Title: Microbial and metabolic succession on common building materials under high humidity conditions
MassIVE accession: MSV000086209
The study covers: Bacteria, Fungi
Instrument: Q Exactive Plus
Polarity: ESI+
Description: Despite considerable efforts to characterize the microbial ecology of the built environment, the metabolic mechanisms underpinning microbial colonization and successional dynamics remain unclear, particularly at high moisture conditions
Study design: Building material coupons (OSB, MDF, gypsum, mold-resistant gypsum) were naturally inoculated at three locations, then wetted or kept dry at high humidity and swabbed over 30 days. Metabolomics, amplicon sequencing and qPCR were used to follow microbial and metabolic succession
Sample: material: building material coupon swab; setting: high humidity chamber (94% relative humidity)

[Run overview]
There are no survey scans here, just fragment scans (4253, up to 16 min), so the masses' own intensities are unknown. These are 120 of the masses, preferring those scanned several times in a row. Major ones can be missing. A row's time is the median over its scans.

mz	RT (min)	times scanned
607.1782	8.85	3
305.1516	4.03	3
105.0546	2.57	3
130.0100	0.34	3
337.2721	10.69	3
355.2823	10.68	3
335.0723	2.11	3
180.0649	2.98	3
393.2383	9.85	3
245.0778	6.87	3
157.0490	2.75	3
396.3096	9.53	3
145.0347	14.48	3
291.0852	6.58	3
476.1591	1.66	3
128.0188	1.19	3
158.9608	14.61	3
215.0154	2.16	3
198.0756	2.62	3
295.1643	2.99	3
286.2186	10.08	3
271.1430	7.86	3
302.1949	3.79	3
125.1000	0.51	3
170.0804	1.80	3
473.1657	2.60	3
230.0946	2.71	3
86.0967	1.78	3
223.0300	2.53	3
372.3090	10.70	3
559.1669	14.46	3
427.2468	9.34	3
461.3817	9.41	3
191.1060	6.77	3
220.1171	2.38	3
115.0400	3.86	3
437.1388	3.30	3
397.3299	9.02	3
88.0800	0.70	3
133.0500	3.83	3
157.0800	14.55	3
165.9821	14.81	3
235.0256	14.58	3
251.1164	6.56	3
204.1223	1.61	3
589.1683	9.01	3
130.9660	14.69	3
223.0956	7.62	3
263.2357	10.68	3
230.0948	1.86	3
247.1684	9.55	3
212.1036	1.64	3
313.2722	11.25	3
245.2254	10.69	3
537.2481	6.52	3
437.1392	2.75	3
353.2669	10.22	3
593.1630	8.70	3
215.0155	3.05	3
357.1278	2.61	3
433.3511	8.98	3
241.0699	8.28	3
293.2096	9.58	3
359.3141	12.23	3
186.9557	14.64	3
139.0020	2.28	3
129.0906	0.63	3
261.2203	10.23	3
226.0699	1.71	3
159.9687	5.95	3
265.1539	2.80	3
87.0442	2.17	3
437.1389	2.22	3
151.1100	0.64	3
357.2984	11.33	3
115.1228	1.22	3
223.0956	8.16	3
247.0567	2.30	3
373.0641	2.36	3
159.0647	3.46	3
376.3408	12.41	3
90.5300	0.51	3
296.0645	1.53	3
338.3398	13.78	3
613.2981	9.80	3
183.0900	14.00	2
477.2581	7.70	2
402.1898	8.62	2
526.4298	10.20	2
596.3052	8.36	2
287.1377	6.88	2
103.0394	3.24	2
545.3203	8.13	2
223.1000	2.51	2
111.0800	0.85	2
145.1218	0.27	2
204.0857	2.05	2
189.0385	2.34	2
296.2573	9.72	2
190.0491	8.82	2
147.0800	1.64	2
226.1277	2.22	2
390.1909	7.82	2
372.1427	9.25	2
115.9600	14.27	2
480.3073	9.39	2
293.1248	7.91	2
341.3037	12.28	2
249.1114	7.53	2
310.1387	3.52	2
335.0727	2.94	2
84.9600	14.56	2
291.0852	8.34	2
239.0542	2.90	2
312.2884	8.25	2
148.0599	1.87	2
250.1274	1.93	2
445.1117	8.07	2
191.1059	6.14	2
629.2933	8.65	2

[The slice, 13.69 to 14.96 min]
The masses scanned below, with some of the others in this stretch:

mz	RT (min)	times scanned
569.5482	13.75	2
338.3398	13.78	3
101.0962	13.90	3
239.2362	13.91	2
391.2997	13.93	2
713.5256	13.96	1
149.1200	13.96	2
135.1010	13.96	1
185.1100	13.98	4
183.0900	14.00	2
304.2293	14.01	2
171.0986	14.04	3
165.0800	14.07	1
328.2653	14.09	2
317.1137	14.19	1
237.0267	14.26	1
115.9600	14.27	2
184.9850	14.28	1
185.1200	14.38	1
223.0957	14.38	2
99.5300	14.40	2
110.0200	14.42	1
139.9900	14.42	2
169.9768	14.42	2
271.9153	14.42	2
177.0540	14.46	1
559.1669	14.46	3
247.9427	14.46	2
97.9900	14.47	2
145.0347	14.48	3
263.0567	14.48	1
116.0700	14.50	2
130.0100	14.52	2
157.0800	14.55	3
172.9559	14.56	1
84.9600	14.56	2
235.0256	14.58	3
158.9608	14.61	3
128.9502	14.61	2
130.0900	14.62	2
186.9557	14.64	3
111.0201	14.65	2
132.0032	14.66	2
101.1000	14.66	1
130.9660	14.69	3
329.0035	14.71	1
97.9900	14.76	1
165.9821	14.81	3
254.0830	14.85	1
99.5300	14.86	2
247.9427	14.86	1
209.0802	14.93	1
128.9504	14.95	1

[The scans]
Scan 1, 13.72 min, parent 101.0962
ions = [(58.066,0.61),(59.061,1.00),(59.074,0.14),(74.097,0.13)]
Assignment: Best ion formula, uncertain: C6H13O+. A better scan would help confirm this. Much of the strong signal is not assigned to this ion.

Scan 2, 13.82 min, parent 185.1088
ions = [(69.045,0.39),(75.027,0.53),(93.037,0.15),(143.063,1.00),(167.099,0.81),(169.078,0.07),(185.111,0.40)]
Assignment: Losses from the precursor: H2O to 167.099, C3H6 to 143.063. No formula scored well. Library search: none.

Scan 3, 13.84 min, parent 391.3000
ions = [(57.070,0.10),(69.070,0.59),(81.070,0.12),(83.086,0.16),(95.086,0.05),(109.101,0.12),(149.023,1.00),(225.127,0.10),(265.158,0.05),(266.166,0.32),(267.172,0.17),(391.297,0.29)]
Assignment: By mass alone: 109.101 C8H13+, 83.086 C6H11+, 81.070 C6H9+, 69.070 C5H9+, 57.070 C4H9+. No formula scored well. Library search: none.

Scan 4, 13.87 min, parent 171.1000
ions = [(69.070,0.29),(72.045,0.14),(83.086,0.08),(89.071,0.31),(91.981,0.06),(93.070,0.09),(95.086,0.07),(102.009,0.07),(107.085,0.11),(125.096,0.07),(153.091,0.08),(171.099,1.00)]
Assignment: Losses from the precursor: CH2O2 to 125.096, CH2O2 + H2O to 107.085. By mass alone: 153.091 C9H13O2+, 107.085 C8H11+, 95.086 C7H11+, 93.070 C7H9+, 83.086 C6H11+. No formula scored well. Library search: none.

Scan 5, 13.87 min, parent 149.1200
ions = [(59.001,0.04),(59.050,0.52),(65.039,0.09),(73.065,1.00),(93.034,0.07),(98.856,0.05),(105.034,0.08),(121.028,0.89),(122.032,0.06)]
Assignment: No formula scored well. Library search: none.

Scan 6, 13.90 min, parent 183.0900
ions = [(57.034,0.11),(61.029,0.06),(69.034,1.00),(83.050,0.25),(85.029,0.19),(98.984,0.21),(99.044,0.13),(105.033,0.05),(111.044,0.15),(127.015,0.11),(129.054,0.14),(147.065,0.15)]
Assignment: By mass alone: 129.054 C6H9O3+, 111.044 C6H7O2+, 61.029 C2H5O2+. No formula scored well. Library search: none.

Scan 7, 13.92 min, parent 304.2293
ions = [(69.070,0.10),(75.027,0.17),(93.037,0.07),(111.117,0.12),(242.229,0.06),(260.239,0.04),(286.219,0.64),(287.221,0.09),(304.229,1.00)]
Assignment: Losses from the precursor: H2O to 286.219. By mass alone: 111.117 C8H15+, 69.070 C5H9+. Candidate ion formulas, none certain: C16H34NO2S+ 0.42. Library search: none.

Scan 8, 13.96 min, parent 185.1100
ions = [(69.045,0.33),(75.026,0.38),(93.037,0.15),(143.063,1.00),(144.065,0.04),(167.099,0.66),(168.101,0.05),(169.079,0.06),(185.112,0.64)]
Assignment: Losses from the precursor: H2O to 167.099, C3H6 to 143.063. By mass alone: 69.045 C3H5N2+. No formula scored well. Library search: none.

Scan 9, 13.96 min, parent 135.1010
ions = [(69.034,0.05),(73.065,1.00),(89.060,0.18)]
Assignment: [M+H]+ of C6H14O3; a weak lead is 2-(2-Ethoxyethoxy)ethanol, CCOCCOCCO or something close to it. (p = 0.52). Class: Organooxygen compounds.
Candidates for C6H14O3 [M+H]+, with the chance of each:
- 2-(2-Ethoxyethoxy)ethanol, CCOCCOCCO 0.48
- not listed 0.52
Peak formulas, by exact mass:
- 89.060 = C4H9O2+ (C2H6O lost)
- 73.065 = C4H9O+ (C2H6O2 lost)
- 69.034 = C4H5O+

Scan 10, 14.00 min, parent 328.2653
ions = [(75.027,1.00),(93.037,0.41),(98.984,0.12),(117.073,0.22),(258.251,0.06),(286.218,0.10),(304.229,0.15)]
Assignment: Candidate ion formulas, none certain: C19H38NOS+ 0.43. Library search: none.

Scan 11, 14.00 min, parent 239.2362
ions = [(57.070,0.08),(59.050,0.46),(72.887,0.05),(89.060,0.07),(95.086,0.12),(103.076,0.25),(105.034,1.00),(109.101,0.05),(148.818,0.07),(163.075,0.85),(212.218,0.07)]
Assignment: The ion is C16H31O+.

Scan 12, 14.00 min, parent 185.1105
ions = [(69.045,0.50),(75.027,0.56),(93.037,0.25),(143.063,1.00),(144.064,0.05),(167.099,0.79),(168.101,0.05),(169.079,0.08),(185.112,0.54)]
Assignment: Losses from the precursor: H2O to 167.099, C3H6 to 143.063. By mass alone: 69.045 C3H5N2+. No formula scored well. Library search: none.

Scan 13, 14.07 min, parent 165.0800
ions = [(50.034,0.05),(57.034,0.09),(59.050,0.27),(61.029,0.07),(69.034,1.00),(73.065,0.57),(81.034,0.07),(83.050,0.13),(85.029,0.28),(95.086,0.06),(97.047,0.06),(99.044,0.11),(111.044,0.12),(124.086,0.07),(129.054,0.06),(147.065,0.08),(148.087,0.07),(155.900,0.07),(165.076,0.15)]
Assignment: By mass alone: 111.044 C6H7O2+, 99.044 C5H7O2+, 95.086 C7H11+, 73.065 C4H9O+, 59.050 C3H7O+, 57.034 C3H5O+. No formula scored well. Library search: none.

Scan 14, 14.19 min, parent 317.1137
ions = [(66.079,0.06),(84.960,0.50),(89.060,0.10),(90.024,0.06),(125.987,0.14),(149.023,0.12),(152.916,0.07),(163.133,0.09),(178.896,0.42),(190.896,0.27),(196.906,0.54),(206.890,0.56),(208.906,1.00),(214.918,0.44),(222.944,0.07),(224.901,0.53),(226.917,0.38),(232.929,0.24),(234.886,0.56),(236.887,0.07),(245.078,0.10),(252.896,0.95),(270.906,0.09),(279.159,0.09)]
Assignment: By mass alone: 163.133 C8H19O3+, 89.060 C4H9O2+. No formula scored well. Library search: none.

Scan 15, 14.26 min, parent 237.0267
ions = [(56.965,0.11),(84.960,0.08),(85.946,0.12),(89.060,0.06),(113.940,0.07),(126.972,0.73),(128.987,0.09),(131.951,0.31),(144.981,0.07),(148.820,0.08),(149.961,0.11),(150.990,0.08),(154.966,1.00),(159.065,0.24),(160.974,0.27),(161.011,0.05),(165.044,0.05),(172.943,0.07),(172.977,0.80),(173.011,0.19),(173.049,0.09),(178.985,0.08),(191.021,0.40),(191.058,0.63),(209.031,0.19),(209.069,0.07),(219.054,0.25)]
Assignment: Reads as inorganic or metal-containing ion. (p = 0.80)

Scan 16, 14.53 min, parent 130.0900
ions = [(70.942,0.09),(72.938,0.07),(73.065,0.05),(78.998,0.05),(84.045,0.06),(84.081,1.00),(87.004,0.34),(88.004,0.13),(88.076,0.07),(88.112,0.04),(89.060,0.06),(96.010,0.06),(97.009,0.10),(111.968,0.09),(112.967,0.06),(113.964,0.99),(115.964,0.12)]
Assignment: No formula scored well. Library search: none.

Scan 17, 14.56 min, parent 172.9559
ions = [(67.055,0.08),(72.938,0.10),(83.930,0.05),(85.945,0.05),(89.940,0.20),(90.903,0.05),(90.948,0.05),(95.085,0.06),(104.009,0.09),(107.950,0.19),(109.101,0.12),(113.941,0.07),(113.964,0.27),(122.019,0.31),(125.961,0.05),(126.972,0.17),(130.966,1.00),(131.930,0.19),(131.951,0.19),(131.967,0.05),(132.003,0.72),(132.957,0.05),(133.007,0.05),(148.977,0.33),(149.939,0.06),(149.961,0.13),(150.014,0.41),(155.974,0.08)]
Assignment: Reads as inorganic or metal-containing ion. (p = 0.80)

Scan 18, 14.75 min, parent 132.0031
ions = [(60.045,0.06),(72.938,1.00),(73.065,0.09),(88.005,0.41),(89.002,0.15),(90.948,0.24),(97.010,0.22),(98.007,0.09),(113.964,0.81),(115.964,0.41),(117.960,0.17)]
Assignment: No formula scored well. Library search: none.

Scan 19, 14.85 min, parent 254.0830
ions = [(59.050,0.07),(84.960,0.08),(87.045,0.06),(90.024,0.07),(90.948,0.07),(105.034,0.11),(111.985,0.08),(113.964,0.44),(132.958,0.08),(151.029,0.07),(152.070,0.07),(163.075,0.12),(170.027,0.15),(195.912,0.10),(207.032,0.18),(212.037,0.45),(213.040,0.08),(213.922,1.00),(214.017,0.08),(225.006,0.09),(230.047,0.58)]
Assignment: Losses from the precursor: C3H6 to 212.037. By mass alone: 87.045 C4H7O2+, 59.050 C3H7O+. No formula scored well. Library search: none.

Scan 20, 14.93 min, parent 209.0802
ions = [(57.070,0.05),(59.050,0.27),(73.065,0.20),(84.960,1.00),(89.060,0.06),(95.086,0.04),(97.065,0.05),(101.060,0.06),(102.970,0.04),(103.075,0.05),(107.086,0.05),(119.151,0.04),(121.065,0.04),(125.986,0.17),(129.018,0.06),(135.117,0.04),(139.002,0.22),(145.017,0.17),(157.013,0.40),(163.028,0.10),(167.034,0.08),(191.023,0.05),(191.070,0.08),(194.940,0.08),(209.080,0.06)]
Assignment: Best ion formula, uncertain: C11H13O4+. Much of the strong signal is not assigned to this ion.

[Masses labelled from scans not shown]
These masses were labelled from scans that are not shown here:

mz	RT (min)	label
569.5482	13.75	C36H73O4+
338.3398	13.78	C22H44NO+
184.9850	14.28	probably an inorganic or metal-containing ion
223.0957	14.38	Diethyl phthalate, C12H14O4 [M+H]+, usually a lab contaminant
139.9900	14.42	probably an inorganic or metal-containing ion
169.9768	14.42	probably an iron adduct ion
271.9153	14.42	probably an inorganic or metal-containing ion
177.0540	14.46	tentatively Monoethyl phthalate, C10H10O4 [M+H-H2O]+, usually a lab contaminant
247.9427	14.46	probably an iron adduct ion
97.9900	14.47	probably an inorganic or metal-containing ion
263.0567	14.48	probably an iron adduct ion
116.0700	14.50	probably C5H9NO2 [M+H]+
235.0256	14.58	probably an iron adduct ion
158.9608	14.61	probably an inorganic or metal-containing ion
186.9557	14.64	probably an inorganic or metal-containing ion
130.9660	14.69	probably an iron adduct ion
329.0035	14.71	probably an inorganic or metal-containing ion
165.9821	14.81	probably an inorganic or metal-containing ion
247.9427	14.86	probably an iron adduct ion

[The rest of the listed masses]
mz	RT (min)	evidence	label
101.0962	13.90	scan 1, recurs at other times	tentatively C6H13O+ (the spectrum may be mixed) (perhaps background, or a peak's tail)
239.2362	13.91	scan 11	probably C16H31O+
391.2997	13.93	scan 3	not assigned
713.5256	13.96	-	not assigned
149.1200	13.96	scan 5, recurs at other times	not assigned (perhaps background, or a peak's tail)
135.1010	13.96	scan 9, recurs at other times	tentatively 2-(2-Ethoxyethoxy)ethanol or an isomer, C6H14O3 [M+H]+, usually a lab contaminant (perhaps background, or a peak's tail)
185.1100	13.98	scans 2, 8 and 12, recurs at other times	not assigned (perhaps background, or a peak's tail)
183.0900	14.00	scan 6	not assigned
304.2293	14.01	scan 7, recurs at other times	not assigned (perhaps background, or a peak's tail)
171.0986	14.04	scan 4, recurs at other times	not assigned (perhaps background, or a peak's tail)
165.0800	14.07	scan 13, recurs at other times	not assigned (perhaps background, or a peak's tail)
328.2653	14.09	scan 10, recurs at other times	not assigned (perhaps background, or a peak's tail)
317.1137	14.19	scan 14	not assigned
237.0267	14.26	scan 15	probably an inorganic or metal-containing ion
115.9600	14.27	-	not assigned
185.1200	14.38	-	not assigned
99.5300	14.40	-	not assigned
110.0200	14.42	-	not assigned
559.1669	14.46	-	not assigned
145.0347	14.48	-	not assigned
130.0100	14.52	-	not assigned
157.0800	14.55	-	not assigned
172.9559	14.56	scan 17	probably an inorganic or metal-containing ion
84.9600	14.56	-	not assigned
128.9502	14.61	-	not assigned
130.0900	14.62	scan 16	not assigned
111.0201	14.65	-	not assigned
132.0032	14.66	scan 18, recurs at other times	not assigned (perhaps background, or a peak's tail)
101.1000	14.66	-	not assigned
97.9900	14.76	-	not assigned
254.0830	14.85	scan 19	not assigned
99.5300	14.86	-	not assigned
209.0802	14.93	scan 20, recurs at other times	tentatively C11H13O4+ (the spectrum may be mixed) (perhaps background, or a peak's tail)
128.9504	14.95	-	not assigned